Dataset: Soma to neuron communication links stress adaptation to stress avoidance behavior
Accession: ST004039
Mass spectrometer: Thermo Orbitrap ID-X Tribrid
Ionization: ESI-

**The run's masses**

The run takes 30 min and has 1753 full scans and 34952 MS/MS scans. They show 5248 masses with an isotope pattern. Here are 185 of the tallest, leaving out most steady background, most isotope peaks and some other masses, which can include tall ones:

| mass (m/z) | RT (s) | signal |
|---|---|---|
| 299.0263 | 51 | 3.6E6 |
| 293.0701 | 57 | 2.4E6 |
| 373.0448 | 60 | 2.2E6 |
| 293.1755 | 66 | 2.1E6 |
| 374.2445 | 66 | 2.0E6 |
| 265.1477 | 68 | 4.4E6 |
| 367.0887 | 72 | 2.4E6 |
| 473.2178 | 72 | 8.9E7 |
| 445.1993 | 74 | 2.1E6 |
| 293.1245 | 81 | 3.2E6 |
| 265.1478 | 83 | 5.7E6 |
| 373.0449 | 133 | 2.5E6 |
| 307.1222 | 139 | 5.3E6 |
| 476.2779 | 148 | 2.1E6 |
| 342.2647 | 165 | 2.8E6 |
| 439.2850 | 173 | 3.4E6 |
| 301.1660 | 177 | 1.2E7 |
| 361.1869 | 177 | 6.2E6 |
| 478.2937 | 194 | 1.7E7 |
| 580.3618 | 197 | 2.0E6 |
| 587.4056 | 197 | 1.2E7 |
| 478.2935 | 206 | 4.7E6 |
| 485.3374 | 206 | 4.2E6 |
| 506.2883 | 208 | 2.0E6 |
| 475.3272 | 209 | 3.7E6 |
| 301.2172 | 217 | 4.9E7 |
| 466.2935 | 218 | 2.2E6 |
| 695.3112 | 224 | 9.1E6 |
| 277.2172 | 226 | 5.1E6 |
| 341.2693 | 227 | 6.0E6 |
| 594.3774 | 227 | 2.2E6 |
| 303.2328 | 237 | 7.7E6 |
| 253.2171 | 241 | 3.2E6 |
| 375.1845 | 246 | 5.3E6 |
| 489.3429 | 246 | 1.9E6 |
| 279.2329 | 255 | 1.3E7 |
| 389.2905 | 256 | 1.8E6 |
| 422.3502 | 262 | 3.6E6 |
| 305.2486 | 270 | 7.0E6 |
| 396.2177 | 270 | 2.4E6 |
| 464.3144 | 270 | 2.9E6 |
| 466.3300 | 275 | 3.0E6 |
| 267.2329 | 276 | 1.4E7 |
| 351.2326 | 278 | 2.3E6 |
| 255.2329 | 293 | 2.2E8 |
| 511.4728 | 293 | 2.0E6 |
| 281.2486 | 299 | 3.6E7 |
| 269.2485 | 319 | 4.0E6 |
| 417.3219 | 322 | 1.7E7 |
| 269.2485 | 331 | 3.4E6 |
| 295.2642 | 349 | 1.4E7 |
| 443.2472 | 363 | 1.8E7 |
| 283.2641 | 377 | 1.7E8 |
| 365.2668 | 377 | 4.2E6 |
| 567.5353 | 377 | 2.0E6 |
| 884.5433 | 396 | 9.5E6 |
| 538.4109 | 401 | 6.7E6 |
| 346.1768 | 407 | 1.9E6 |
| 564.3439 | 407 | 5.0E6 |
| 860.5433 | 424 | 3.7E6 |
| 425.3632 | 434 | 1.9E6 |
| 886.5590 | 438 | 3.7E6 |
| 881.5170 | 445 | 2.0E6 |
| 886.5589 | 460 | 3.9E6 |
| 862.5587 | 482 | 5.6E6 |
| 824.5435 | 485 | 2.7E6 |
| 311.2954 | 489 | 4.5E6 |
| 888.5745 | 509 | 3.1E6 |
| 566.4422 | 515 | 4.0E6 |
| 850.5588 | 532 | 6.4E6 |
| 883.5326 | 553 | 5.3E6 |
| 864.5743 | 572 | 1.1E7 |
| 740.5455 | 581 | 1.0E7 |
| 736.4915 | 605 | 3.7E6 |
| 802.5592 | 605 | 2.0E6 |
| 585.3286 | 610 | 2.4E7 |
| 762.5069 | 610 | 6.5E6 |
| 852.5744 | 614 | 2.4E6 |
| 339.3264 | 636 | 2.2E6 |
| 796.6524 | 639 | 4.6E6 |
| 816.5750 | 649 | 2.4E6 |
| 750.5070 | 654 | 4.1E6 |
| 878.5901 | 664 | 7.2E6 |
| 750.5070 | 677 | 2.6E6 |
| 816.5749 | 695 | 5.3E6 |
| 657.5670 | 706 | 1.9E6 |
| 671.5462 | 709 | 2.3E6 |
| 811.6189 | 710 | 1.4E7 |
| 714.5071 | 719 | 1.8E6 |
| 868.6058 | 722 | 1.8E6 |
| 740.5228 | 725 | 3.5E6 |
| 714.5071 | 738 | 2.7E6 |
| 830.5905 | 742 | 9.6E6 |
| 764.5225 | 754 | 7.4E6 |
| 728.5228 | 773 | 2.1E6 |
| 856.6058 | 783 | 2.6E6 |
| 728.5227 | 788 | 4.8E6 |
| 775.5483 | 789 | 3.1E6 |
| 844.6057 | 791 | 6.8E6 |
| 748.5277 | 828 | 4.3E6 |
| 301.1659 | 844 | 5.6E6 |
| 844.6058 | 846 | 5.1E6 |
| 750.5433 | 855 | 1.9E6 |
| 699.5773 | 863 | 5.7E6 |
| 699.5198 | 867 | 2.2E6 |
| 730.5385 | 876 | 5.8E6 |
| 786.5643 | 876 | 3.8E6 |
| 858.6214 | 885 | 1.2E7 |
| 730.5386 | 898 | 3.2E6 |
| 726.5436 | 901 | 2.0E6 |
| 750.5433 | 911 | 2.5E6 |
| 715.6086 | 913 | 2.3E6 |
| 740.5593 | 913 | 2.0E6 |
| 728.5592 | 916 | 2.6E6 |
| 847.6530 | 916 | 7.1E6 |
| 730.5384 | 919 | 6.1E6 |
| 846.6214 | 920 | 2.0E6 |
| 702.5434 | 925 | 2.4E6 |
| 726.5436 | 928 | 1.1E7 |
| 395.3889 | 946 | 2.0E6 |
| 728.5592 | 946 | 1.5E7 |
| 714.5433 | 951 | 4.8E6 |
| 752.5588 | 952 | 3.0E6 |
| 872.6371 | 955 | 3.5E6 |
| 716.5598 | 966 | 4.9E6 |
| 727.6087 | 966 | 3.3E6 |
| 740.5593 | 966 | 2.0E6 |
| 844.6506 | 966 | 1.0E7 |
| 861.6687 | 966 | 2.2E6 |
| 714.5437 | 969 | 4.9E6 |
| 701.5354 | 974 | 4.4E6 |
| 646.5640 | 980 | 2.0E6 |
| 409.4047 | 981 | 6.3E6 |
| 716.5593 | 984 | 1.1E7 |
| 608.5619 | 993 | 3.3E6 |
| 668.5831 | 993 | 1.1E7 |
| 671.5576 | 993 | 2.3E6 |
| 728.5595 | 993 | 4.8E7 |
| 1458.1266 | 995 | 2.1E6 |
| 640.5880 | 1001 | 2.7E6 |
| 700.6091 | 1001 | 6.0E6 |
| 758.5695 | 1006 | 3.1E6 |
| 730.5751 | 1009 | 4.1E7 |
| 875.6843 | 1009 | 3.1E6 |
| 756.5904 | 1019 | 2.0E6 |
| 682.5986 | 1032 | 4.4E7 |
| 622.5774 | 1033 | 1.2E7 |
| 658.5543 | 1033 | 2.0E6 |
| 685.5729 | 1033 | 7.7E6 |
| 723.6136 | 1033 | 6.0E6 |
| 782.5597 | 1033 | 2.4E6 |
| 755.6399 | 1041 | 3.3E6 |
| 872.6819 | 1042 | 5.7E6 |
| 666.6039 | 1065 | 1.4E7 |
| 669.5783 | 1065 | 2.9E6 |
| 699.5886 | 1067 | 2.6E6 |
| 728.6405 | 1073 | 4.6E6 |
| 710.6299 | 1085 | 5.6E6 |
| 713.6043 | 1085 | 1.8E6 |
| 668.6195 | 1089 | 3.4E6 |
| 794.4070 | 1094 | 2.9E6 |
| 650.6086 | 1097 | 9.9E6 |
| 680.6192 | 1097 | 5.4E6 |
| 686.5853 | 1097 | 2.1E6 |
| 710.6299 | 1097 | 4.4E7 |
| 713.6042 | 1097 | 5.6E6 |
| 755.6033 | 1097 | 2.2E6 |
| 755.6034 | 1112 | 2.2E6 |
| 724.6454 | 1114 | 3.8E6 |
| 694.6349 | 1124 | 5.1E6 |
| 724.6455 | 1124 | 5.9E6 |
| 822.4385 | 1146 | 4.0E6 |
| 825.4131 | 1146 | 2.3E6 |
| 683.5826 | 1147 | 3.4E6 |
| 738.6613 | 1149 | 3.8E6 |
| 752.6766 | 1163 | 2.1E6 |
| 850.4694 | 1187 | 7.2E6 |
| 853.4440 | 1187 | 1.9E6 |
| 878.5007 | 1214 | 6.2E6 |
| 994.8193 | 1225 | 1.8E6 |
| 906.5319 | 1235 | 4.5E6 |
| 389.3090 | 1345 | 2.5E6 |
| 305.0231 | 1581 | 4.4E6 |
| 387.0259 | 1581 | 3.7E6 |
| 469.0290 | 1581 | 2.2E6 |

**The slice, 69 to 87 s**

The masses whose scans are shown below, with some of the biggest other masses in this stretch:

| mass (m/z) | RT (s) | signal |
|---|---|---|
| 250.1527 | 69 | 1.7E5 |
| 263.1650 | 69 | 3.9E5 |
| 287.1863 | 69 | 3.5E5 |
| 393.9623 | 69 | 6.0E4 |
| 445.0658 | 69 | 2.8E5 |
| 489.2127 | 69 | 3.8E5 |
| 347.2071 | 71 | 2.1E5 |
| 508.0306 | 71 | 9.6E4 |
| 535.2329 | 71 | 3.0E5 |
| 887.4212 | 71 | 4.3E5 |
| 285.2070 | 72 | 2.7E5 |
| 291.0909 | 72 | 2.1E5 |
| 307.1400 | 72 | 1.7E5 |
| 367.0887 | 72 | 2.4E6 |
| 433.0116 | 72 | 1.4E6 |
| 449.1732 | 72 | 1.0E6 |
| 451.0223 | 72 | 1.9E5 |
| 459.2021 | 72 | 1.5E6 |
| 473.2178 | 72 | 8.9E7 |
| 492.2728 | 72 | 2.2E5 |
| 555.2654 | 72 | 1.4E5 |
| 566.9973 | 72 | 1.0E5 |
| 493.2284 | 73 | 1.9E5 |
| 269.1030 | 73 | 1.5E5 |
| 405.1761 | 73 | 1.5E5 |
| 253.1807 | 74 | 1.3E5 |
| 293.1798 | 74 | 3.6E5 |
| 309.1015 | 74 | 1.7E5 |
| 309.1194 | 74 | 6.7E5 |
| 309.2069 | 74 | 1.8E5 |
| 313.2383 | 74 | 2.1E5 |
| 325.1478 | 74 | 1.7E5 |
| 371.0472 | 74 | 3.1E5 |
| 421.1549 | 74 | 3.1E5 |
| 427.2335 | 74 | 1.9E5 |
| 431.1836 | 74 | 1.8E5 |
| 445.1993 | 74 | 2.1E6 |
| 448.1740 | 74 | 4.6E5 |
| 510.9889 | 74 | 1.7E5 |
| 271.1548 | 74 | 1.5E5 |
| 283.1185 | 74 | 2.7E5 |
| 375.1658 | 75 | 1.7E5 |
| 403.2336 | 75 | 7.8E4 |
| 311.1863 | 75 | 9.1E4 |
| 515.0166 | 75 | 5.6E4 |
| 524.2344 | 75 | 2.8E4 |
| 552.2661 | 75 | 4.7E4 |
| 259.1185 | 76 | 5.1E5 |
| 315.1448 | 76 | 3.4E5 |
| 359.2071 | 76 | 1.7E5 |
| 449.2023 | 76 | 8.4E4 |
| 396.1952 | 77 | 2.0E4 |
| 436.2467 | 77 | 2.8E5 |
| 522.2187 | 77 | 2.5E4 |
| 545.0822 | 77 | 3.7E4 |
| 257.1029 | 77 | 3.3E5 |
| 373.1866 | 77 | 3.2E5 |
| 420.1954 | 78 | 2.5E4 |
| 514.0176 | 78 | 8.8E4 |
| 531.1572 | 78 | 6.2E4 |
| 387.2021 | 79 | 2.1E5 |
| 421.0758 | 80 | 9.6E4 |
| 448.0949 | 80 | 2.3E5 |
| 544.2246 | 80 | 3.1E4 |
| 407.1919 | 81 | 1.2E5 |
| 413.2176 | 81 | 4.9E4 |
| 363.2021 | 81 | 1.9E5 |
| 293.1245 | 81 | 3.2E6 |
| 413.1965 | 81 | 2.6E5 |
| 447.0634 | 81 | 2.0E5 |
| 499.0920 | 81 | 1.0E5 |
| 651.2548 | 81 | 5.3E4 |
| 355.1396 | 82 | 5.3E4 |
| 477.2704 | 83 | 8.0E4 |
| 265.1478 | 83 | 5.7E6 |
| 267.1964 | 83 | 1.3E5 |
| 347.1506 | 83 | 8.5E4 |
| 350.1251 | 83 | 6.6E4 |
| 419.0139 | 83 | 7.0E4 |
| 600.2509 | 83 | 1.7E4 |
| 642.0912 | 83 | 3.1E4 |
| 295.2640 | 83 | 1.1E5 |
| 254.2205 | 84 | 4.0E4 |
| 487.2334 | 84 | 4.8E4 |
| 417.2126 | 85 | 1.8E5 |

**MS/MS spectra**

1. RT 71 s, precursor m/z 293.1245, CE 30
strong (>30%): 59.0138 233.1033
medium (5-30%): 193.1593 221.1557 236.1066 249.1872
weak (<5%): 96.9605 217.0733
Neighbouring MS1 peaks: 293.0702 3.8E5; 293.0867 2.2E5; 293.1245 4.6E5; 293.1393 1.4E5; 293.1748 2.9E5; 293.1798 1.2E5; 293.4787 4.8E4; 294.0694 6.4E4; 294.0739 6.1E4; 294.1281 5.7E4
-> Tentative composition C12H21O8-. This ion alone may not settle the call. Confidence 0.83. The spectrum may be mixed.
Fragment ions:
233.1033: C10H17O6-
59.0138: C2H3O2-

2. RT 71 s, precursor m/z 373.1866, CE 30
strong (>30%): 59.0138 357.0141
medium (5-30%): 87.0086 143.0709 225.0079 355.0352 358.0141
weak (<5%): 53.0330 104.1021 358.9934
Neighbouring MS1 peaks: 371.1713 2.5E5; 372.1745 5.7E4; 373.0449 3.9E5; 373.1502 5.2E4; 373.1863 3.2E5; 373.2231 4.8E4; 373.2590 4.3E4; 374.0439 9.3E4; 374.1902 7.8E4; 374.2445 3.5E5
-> Ion formula C18H29O8-; adduct and structure open. A better scan would help confirm this. Much of the strong signal is not assigned to this ion. The spectrum may be mixed.

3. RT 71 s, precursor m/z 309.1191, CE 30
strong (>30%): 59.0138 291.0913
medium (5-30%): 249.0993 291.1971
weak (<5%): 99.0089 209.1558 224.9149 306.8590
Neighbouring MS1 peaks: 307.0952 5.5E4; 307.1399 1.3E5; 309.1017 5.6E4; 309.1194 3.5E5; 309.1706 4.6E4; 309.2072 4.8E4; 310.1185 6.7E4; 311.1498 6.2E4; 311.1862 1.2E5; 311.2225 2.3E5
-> Tentative composition C12H21O9-. The call may need more than this one scan. Confidence 0.54.
Fragment ions:
59.0138: C2H3O2-

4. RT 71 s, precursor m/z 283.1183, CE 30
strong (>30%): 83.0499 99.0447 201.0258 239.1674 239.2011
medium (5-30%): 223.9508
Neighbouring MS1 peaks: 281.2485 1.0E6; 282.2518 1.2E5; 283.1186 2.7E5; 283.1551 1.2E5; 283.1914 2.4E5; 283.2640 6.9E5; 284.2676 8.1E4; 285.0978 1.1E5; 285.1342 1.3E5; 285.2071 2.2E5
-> Tentative composition C14H19O6-. The spectrum may be mixed.

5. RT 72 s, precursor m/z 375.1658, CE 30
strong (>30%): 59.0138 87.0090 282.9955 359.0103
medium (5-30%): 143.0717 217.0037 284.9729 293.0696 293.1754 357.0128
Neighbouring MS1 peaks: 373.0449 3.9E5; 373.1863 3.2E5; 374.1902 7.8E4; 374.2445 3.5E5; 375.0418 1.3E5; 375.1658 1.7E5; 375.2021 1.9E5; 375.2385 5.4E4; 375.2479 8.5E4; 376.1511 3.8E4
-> Tentative composition C17H27O9-. The spectrum may be mixed.

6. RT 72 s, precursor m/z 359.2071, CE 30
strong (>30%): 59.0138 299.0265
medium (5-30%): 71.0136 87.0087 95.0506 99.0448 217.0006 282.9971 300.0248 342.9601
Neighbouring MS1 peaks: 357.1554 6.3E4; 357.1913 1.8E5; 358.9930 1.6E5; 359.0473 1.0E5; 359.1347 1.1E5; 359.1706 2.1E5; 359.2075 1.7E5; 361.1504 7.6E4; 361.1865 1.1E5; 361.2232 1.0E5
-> Tentative composition C18H31O7-. Confidence 0.55. The spectrum may be mixed.
Fragment ions:
99.0448: C5H7O2-
95.0506: C6H7O-
87.0087: C3H3O3-
71.0136: C3H3O2-
59.0138: C2H3O2-

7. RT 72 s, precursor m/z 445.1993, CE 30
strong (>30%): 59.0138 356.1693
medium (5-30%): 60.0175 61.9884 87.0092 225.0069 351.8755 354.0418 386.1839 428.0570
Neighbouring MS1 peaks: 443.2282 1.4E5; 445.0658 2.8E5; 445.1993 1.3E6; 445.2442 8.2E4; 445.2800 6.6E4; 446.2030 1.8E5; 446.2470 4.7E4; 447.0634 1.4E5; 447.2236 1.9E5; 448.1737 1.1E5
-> Formula: undetermined. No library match.

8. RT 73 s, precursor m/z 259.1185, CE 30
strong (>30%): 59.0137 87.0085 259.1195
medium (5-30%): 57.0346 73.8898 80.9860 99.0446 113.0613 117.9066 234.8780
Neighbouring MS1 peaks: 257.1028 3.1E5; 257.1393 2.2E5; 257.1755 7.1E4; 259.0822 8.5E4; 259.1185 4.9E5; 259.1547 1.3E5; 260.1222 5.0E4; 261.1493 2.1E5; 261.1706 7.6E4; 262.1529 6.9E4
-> Ion formula C12H19O6-; adduct and structure open. Confidence 0.99.
Fragment ions:
259.1195: precursor
113.0613: C6H9O2-
99.0446: C5H7O2-
87.0085: C3H3O3-
59.0137: C2H3O2-
57.0346: C3H5O-

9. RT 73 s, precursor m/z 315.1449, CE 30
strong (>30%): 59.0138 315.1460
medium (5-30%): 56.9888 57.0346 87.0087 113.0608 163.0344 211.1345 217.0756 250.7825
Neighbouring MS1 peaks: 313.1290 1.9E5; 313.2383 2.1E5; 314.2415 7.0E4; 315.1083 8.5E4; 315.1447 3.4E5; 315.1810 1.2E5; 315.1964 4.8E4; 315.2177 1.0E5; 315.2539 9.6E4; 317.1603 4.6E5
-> Tentative composition C15H23O7-. Confidence 0.79. The spectrum may be mixed.
Fragment ions:
315.1460: precursor
211.1345: C12H19O3-
113.0608: C6H9O2-
87.0087: C3H3O3-
59.0138: C2H3O2-
57.0346: C3H5O-

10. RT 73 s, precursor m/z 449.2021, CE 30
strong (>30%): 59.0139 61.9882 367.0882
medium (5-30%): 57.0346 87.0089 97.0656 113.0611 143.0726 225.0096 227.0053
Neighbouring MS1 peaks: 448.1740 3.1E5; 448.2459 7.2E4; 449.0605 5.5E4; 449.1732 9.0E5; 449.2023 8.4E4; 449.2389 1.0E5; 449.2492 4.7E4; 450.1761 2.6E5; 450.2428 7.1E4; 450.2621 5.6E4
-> Ion formula C20H33O11-; adduct and structure open. This ion alone may not settle the call. The spectrum may be mixed.

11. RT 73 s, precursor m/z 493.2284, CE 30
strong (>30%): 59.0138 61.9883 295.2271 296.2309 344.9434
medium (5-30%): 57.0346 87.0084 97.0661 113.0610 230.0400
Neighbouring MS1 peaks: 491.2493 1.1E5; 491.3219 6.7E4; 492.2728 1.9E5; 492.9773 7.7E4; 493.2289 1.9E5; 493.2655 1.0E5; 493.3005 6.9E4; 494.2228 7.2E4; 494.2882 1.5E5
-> Formula: undetermined. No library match. The spectrum may be mixed.

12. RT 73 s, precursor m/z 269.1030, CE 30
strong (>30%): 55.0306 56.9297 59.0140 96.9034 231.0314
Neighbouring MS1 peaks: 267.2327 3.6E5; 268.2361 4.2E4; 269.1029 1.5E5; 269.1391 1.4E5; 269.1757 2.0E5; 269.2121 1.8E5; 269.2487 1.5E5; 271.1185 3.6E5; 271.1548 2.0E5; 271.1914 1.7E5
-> Tentative composition C13H17O6-. This ion alone may not settle the call. The spectrum may be mixed.

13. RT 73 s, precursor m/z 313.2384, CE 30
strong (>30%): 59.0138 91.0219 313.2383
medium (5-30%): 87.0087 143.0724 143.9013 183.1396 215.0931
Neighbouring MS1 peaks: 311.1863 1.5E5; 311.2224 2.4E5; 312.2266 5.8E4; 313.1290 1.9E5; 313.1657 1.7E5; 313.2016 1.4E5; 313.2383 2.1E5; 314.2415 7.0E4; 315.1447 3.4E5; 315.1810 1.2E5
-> Tentative composition C18H33O4-. The spectrum may be mixed.

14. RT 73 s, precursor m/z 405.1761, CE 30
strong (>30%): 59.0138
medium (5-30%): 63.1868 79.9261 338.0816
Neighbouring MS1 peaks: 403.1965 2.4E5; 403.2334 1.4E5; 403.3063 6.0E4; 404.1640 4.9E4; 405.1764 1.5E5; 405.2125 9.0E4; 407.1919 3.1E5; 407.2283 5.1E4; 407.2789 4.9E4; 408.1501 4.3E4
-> Tentative composition C18H29O10-. Confidence 0.82.
Fragment ions:
59.0138: C2H3O2-

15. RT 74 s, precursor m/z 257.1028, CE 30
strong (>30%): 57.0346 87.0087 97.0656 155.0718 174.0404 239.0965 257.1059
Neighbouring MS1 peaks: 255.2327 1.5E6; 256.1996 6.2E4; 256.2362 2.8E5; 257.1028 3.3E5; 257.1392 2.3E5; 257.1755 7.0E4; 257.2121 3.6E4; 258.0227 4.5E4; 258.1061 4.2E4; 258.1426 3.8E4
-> Ion formula C12H17O6-; adduct and structure open. Confidence 0.93.
Fragment ions:
257.1059: precursor
155.0718: C8H11O3-
97.0656: C6H9O-
87.0087: C3H3O3-
57.0346: C3H5O-

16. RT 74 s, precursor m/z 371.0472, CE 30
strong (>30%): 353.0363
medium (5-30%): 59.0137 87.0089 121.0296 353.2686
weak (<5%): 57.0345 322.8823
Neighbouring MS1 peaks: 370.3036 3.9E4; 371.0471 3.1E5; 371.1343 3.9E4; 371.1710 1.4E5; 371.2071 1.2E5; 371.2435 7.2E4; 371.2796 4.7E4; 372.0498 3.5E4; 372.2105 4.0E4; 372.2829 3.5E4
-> Neutral losses: H2O to 353.0363. Tentative formulas, best first: C11H15O14-, score 0.84; C15H16ClN2O5S-, score 0.15. The first would be C11H16O14 as [M-H]-. If C11H15O14-: peaks explained: 353.0363 C11H13O13-, 121.0296 C7H5O2-, 87.0089 C3H3O3-, 59.0137 C2H3O2-, 57.0345 C3H5O-. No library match. The spectrum may be mixed.

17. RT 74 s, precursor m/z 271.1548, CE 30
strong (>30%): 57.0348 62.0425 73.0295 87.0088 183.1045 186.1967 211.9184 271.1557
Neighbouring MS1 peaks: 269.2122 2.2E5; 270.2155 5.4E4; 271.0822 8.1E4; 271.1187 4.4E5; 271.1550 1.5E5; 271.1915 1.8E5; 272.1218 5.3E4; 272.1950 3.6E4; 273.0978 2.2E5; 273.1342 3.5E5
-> Ion formula C14H23O5-; adduct and structure open. A better scan would help confirm this. The spectrum may be mixed.

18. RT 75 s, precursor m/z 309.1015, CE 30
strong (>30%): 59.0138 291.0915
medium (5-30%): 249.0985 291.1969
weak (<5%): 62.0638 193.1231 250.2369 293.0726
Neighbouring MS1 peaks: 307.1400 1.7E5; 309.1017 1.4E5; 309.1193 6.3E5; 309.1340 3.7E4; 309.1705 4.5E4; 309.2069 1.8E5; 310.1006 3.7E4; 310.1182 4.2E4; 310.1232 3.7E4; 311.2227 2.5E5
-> Neutral losses: H2O to 291.0915. Tentative formulas, best first: C12H21O7S-, score 0.58. The first would be C12H22O7S as [M-H]-. If C12H21O7S-: peaks explained: 291.0915 C12H19O6S-, 249.0985 C10H17O7-, 59.0138 C2H3O2-. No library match. The spectrum may be mixed.

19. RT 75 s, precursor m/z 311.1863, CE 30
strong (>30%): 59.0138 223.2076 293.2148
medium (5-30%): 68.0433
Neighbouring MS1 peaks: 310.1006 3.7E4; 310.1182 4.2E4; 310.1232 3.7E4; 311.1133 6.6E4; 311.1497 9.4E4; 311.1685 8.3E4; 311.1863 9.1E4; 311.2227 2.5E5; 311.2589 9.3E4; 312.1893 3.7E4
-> Tentative composition C17H27O5-. Confidence 0.51. The spectrum may be mixed.
Fragment ions:
223.2076: C15H27O-
59.0138: C2H3O2-

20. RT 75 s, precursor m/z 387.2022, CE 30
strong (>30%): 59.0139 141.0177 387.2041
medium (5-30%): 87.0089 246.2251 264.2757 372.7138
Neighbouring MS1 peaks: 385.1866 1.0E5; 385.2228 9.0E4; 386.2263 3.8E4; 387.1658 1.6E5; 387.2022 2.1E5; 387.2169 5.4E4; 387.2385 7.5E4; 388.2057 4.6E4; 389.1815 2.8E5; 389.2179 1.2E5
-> Tentative composition C19H31O8-. A better scan would help confirm this. Confidence 0.88. The spectrum may be mixed.
Fragment ions:
387.2041: precursor
87.0089: C3H3O3-
59.0139: C2H3O2-

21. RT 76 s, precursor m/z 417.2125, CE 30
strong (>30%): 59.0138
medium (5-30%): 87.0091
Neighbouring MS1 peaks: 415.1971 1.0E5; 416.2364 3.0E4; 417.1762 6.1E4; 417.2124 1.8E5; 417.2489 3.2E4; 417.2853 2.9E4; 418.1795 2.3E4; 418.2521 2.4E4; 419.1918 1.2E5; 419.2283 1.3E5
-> Ion formula C20H33O9-; adduct and structure open. Confidence 0.97.
Fragment ions:
87.0091: C3H3O3-
59.0138: C2H3O2-

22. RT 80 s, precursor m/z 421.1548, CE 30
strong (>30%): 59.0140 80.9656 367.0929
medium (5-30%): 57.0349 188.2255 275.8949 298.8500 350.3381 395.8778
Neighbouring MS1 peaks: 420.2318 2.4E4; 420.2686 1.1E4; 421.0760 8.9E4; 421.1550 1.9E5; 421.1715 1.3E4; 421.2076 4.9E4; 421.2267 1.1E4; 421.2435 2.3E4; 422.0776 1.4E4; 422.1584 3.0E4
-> Formula: undetermined. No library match. The spectrum may be mixed.

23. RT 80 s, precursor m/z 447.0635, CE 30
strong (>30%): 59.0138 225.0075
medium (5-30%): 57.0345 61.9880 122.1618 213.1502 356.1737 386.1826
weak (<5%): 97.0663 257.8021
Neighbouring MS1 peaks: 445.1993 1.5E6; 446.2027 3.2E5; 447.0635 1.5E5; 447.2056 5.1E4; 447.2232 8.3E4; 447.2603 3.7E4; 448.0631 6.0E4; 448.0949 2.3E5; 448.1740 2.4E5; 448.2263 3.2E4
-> Formula: undetermined. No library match. The spectrum may be mixed.

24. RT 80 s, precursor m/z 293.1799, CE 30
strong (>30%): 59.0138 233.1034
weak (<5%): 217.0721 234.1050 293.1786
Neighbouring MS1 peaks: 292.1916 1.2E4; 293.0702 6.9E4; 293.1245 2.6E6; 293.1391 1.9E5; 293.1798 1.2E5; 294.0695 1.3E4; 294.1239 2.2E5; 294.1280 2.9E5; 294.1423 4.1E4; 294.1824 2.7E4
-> Probably not a sample metabolite as such: magnesium adduct ion, MgC16H29OS-. Confidence 0.56. The spectrum may be mixed.

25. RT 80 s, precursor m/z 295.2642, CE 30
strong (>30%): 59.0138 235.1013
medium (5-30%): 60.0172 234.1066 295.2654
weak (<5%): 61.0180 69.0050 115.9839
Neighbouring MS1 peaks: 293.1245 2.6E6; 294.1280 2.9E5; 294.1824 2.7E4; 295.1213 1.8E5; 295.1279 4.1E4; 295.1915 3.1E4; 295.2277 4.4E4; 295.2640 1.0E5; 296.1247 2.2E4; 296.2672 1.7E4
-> Tentative composition C19H35O2-. A better scan would help confirm this. Confidence 0.78. The spectrum may be mixed.
Fragment ions:
295.2654: precursor
59.0138: C2H3O2-

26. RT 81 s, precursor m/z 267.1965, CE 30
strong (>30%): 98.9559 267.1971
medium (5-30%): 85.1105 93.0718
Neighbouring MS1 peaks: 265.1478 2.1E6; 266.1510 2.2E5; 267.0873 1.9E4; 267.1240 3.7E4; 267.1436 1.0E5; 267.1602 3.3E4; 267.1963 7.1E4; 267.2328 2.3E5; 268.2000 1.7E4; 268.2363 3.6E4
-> Tentative composition C16H27O3-. This ion alone may not settle the call. The spectrum may be mixed.

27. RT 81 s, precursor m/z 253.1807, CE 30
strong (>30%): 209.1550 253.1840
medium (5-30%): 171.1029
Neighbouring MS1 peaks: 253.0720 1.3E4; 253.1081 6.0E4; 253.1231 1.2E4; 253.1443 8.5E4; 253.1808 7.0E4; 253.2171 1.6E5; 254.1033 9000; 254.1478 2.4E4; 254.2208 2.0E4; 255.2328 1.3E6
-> C15H25O3-; most likely C15H26O3 as [M-H]-. No structure assigned. Confidence 0.81. The spectrum may be mixed.
Fragment ions:
209.1550: C13H21O2-
171.1029: C9H15O3-

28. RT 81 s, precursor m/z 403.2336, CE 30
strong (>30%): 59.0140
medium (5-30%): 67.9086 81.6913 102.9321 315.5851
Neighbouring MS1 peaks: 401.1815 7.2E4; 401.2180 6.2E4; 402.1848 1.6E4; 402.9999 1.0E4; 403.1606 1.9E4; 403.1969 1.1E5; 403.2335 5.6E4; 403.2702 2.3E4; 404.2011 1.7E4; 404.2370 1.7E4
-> Tentative composition C20H35O8-. Confidence 0.70. The spectrum may be mixed.
Fragment ions:
59.0140: C2H3O2-

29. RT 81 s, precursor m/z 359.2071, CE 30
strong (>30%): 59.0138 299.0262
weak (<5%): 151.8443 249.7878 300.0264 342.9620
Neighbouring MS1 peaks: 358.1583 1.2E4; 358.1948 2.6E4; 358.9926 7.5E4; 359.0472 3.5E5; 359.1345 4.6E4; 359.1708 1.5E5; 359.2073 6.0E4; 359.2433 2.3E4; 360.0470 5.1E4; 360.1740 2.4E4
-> Tentative composition C18H31O7-. A better scan would help confirm this. Confidence 0.86. The spectrum may be mixed.
Fragment ions:
59.0138: C2H3O2-

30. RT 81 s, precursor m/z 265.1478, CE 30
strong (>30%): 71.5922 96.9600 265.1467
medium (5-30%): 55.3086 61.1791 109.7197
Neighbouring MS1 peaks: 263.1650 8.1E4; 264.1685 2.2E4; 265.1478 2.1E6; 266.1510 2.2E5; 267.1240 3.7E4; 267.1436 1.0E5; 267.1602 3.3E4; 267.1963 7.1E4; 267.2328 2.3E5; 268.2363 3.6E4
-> Ion formula C12H25O4S-; adduct and structure open. A better scan would help confirm this.

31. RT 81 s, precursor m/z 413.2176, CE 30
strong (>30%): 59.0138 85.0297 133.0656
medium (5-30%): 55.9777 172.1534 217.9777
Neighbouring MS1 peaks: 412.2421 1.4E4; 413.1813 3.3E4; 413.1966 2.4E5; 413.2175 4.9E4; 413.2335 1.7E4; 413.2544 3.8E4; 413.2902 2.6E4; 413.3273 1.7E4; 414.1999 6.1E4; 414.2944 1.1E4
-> Tentative composition C21H33O8-. Confidence 0.57. The spectrum may be mixed.
Fragment ions:
133.0656: C9H9O-
85.0297: C4H5O2-
59.0138: C2H3O2-

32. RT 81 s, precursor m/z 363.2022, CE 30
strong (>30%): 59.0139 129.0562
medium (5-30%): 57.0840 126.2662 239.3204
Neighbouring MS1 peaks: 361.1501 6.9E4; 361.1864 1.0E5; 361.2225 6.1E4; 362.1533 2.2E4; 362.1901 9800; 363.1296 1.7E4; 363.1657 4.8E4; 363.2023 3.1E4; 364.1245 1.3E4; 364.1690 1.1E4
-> Tentative composition C17H31O8-. Confidence 0.65. The spectrum may be mixed.
Fragment ions:
129.0562: C6H9O3-
59.0139: C2H3O2-

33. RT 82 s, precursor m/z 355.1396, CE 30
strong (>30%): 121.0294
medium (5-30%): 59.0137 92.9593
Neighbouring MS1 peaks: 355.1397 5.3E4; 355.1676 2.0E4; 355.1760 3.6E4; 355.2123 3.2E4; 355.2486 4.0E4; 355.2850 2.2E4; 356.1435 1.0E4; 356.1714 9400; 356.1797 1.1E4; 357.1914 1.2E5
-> Ion formula C17H23O8-; adduct and structure open. Confidence 0.96.
Fragment ions:
121.0294: C7H5O2-
59.0137: C2H3O2-

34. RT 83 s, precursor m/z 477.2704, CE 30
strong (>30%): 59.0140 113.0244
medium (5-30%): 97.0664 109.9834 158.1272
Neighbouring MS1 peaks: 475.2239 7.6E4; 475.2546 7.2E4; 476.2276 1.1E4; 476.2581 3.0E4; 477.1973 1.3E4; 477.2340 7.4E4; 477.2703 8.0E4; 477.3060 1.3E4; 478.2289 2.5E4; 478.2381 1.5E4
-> Tentative formulas, best first: C23H41O10-, score 0.44. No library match. The spectrum may be mixed.

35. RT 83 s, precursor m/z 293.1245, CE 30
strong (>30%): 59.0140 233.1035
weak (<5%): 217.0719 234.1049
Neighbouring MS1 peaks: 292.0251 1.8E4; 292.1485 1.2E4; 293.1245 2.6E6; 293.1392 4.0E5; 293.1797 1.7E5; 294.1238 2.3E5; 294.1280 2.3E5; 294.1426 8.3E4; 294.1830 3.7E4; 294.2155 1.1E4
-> Tentative composition C12H21O8-. This ion alone may not settle the call. Confidence 0.82.
Fragment ions:
233.1035: C10H17O6-
59.0140: C2H3O2-

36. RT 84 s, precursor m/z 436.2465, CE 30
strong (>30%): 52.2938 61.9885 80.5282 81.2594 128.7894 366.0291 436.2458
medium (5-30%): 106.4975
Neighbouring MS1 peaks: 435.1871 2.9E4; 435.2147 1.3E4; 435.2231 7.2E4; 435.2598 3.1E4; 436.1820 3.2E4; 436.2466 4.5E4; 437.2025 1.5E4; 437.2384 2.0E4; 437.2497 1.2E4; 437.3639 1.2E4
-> Tentative composition C20H39NO7P-. A better scan would help confirm this. Much of the strong signal is not assigned to this ion.

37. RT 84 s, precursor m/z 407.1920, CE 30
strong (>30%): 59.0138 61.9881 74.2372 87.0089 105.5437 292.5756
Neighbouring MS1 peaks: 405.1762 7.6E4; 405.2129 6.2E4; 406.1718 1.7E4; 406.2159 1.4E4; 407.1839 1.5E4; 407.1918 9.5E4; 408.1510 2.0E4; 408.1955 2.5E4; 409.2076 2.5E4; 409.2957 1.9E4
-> Ion formula C18H31O10-; adduct and structure open. A better scan would help confirm this. Much of the strong signal is not assigned to this ion.

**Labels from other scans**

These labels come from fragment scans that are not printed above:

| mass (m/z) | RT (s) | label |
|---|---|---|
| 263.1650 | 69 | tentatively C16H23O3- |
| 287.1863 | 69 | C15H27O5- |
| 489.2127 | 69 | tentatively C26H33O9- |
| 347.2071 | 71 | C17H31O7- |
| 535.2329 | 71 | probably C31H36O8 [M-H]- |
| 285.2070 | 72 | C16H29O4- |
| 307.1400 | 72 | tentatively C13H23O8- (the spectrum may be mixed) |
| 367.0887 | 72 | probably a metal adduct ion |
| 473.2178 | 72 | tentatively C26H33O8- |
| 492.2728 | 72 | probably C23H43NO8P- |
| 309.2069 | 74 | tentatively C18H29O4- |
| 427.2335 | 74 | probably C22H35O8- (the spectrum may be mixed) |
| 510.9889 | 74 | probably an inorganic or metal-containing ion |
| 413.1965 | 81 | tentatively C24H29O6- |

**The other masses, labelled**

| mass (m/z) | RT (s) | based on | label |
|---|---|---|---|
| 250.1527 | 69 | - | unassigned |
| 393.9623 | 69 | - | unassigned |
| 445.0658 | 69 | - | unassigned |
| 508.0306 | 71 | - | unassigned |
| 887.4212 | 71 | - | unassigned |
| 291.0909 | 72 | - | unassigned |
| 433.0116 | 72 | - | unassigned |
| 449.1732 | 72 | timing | probably [M+Cl]- of the molecule that gives 473.2178 (tentatively C24H30O6) |
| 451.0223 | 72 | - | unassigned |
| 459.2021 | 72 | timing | probably [M+HCOO]- of the molecule that gives 473.2178 (tentatively C24H30O6) |
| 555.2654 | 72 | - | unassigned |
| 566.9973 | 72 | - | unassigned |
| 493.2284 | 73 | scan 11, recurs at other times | unassigned (perhaps background, or a peak's tail) |
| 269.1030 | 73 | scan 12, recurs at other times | tentatively C13H17O6- (the spectrum may be mixed) (perhaps background, or a peak's tail) |
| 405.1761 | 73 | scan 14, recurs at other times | tentatively C18H29O10- (perhaps background, or a peak's tail) |
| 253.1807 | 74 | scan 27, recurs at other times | probably C15H26O3 [M-H]- (the spectrum may be mixed) (perhaps background, or a peak's tail) |
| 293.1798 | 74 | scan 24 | probably a magnesium adduct ion |
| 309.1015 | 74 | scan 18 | unassigned |
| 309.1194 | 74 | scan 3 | tentatively C12H21O9- |
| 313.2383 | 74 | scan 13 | tentatively C18H33O4- (the spectrum may be mixed) |
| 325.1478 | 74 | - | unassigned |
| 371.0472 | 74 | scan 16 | unassigned |
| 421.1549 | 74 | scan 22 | unassigned |
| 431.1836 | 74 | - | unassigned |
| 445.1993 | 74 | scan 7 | unassigned |
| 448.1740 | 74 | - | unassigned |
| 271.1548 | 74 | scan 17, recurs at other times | probably C14H23O5- (the spectrum may be mixed) (perhaps background, or a peak's tail) |
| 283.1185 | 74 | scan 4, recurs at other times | tentatively C14H19O6- (the spectrum may be mixed) (perhaps background, or a peak's tail) |
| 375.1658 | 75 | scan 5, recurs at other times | tentatively C17H27O9- (the spectrum may be mixed) (perhaps background, or a peak's tail) |
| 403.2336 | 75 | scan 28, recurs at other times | tentatively C20H35O8- (the spectrum may be mixed) (perhaps background, or a peak's tail) |
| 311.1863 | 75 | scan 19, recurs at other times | tentatively C17H27O5- (the spectrum may be mixed) (perhaps background, or a peak's tail) |
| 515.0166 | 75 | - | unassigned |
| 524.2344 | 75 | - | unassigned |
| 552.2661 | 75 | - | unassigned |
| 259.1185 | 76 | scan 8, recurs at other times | C12H19O6- (perhaps background, or a peak's tail) |
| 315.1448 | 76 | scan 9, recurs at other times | tentatively C15H23O7- (the spectrum may be mixed) (perhaps background, or a peak's tail) |
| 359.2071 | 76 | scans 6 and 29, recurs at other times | tentatively C18H31O7- (the spectrum may be mixed) (perhaps background, or a peak's tail) |
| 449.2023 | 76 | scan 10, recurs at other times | probably C20H33O11- (the spectrum may be mixed) (perhaps background, or a peak's tail) |
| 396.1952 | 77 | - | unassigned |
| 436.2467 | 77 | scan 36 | tentatively C20H39NO7P- (the spectrum may be mixed) |
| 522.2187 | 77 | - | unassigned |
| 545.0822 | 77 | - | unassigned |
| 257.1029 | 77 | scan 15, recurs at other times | C12H17O6- (perhaps background, or a peak's tail) |
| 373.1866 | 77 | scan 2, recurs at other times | probably C18H29O8- (the spectrum may be mixed) (perhaps background, or a peak's tail) |
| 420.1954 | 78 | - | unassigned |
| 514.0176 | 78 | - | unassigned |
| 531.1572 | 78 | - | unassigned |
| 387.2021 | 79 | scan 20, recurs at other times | tentatively C19H31O8- (the spectrum may be mixed) (perhaps background, or a peak's tail) |
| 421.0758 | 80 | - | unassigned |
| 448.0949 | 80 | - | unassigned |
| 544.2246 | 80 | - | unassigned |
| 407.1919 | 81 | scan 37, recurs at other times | probably C18H31O10- (the spectrum may be mixed) (perhaps background, or a peak's tail) |
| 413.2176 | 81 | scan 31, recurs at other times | tentatively C21H33O8- (the spectrum may be mixed) (perhaps background, or a peak's tail) |
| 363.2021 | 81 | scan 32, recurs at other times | tentatively C17H31O8- (the spectrum may be mixed) (perhaps background, or a peak's tail) |
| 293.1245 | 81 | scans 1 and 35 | tentatively C12H21O8- (the spectrum may be mixed) |
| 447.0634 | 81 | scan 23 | unassigned |
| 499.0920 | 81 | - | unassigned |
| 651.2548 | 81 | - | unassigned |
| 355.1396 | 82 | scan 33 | C17H23O8- |
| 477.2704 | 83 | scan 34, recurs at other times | unassigned (perhaps background, or a peak's tail) |
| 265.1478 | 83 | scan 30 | probably C12H25O4S- |
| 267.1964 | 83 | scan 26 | tentatively C16H27O3- (the spectrum may be mixed) |
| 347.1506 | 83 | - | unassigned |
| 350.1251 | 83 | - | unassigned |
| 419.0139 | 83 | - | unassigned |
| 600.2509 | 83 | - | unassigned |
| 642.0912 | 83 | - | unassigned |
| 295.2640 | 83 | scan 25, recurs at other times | tentatively C19H35O2- (the spectrum may be mixed) (perhaps background, or a peak's tail) |
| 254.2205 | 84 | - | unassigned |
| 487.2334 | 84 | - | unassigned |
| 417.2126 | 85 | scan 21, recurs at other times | C20H33O9- (perhaps background, or a peak's tail) |

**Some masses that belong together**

- At 72 s, 3 masses probably come from one molecule, C24H30O6: 473.2178 [M+CH3COO]-, 459.2021 [M+HCOO]- and 449.1732 [M+Cl]-.